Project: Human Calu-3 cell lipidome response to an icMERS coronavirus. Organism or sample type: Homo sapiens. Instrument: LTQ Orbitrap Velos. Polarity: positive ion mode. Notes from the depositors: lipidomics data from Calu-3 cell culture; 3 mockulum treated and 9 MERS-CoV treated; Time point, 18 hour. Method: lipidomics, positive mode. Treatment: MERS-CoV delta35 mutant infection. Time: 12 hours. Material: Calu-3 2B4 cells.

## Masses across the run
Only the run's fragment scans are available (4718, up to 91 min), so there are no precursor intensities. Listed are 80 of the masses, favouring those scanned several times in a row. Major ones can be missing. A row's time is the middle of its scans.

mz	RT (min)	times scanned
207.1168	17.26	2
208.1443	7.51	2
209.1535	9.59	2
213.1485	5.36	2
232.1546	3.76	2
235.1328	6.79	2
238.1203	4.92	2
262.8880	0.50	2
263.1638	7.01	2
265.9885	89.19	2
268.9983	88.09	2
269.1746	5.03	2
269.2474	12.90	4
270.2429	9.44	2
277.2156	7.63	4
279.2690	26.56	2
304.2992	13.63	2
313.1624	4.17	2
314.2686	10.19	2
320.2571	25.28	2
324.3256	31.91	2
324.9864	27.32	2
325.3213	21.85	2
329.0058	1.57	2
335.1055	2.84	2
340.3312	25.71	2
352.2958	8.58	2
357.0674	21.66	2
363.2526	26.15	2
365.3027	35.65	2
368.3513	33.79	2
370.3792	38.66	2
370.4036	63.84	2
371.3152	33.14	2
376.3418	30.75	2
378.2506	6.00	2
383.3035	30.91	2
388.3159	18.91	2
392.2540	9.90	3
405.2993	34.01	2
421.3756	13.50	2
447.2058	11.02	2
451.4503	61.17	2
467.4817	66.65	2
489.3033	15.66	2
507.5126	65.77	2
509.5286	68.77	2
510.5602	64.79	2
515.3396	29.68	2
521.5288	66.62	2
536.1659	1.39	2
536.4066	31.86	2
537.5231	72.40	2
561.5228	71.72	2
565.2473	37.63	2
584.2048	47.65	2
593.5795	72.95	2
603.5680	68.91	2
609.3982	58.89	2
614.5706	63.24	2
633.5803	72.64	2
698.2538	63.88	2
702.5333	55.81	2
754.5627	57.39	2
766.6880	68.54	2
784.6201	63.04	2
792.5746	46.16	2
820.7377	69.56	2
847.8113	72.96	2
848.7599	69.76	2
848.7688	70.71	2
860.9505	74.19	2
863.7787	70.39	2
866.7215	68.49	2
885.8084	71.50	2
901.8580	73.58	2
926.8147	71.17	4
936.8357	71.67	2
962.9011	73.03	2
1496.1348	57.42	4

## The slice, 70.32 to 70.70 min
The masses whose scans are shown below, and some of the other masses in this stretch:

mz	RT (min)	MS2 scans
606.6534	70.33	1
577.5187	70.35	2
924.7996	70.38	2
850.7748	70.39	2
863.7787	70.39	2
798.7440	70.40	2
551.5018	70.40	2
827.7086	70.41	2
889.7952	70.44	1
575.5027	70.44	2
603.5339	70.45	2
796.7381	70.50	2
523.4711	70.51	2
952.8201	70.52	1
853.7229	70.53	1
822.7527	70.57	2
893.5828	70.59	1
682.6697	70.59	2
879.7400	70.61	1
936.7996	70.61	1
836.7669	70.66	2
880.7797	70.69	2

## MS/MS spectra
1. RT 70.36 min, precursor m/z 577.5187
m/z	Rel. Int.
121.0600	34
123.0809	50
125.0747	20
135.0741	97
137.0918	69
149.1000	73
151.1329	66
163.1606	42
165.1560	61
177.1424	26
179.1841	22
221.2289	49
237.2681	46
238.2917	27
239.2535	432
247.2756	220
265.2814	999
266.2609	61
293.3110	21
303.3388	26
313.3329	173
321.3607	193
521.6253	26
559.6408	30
Composition C37H69O4+; not identified further. A better scan would help confirm this. Much of the strong signal is not assigned to this ion.

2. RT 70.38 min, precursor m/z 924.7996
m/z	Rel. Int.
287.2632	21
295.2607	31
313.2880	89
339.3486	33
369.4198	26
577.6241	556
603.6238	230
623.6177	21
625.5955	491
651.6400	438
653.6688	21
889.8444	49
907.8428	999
Ion formula probably C59H106NO6+.

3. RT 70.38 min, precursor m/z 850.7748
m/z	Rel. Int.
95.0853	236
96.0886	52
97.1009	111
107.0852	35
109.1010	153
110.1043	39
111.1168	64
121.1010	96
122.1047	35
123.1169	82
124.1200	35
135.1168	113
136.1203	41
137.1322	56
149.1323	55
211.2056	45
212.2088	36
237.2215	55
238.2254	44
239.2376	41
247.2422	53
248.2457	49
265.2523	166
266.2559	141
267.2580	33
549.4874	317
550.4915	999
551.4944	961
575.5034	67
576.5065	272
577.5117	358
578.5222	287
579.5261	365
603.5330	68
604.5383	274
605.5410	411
Ion formula probably C53H102NO6+. The selected precursor is its M+2 isotope peak.

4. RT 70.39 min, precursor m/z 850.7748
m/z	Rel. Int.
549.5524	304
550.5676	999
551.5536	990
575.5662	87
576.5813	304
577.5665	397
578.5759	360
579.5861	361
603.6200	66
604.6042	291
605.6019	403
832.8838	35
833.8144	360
Ion formula probably C53H102NO6+. The selected precursor is its M+2 isotope peak.

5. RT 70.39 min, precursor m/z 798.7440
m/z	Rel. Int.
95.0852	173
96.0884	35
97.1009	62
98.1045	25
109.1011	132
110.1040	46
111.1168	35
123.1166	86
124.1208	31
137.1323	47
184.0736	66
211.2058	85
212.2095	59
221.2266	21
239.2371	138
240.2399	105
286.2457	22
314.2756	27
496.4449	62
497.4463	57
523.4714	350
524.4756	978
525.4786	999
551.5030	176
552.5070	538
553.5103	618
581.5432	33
Low-mass fragments fit 123.1166 C9H15+, 109.1011 C8H13+, 97.1009 C7H13+, 95.0852 C7H11+. No confident formula. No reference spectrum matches.

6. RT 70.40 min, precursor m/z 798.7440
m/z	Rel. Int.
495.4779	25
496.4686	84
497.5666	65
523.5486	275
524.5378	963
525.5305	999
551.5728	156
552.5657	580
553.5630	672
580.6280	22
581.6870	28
Ion formula probably C49H98NO6+. The selected precursor is its M+2 isotope peak.

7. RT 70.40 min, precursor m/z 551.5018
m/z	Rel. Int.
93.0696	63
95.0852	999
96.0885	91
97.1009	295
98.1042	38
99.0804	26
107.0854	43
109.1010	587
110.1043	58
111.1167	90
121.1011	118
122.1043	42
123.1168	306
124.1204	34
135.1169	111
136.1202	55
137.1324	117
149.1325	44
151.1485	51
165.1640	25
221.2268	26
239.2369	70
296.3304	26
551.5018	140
Ion formula probably C35H67O4+. A better scan would help confirm this. (p = 0.81).
Assigned peaks: 93.0696 C7H9+; 95.0852 C7H11+; 97.1009 C7H13+; 107.0854 C8H11+; 109.1010 C8H13+; 111.1167 C8H15+; 121.1011 C9H13+; 123.1168 C9H15+; 135.1169 C10H15+; 137.1324 C10H17+; 149.1325 C11H17+; 151.1485 C11H19+; 239.2369 C16H31O+; 551.5018 C35H67O4+ precursor

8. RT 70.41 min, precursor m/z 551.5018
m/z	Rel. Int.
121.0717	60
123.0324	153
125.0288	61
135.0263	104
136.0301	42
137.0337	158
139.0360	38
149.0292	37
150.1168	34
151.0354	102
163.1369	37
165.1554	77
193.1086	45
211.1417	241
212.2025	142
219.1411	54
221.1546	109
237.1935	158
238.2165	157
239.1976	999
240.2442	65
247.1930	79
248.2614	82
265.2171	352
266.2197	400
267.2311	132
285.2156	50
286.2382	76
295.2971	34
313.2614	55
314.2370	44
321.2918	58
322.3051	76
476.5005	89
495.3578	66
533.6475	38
Ion formula probably C35H67O4+. A better scan would help confirm this.

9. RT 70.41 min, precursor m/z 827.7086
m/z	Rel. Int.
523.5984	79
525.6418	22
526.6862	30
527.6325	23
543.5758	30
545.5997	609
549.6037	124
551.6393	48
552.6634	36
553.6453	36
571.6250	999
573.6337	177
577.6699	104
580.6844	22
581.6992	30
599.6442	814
Composition C51H96NaO6+; not identified further. (p = 0.97). Class: Glycerolipids. A better scan would help confirm this.
Assigned peaks: 545.5997 C39H77+; 573.6337 C41H81+

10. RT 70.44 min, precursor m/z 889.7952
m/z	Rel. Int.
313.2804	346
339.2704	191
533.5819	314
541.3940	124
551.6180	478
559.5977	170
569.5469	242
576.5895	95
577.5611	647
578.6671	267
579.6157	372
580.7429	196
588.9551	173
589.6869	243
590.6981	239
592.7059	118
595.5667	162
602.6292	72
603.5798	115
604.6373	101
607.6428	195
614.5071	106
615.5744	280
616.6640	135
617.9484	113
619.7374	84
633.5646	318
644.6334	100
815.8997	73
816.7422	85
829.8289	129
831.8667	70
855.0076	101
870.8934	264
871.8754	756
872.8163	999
Ion formula probably C55H105N2O6+. Another ion of the same compound would help confirm this.

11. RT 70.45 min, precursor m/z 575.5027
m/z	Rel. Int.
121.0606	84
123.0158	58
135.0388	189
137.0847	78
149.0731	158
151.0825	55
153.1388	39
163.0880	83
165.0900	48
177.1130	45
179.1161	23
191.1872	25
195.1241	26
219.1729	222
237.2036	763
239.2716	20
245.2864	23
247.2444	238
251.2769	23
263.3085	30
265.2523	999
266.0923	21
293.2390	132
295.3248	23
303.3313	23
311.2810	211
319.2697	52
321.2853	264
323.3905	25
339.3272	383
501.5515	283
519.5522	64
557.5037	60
Ion formula probably C37H67O4+.

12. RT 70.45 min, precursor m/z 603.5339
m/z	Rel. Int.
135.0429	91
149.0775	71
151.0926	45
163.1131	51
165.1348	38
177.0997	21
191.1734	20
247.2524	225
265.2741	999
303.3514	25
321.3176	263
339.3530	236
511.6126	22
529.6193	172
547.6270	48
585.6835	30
Composition C39H71O4+; not identified further. A better scan would help confirm this. Much of the strong signal is not assigned to this ion.

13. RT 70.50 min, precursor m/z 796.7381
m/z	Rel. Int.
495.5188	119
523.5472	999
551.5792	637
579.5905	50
Ion formula probably C49H98NO6+.

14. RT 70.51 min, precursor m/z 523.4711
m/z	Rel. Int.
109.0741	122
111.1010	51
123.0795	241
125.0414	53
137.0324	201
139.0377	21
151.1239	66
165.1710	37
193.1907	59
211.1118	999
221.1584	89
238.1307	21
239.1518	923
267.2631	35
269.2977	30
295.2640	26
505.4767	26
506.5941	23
Composition C33H63O4+; not identified further. A better scan would help confirm this.

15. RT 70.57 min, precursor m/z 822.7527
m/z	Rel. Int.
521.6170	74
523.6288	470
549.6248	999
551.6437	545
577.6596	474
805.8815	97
Ion formula probably C51H100NO6+.

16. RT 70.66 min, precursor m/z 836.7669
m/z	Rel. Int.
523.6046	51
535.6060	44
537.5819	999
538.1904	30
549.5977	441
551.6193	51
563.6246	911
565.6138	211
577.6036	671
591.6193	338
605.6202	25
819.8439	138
Composition C52H102NO6+; not identified further. A better scan would help confirm this.

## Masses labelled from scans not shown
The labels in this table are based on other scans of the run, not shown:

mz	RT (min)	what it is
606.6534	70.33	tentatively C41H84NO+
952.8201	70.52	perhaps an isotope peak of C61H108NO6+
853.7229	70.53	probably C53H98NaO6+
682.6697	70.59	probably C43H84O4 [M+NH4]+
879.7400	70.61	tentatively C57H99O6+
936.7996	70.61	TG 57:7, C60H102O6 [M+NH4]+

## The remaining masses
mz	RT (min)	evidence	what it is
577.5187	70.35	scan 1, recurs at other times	probably C37H69O4+ (the spectrum may be mixed) (perhaps background, or a peak's tail)
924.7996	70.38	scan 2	tentatively C59H106NO6+
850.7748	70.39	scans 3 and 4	perhaps an isotope peak of C53H102NO6+
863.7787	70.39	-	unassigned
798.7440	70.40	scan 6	perhaps an isotope peak of C49H98NO6+
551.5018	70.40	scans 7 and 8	tentatively C35H67O4+
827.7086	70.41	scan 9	probably C51H96NaO6+
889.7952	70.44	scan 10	tentatively C55H105N2O6+
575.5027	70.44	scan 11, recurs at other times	tentatively C37H67O4+ (perhaps background, or a peak's tail)
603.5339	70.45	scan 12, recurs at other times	probably C39H71O4+ (the spectrum may be mixed) (perhaps background, or a peak's tail)
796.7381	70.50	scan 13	tentatively C49H98NO6+
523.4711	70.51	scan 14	probably C33H63O4+
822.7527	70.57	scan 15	tentatively C51H100NO6+
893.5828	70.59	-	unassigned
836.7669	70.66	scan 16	probably C52H102NO6+
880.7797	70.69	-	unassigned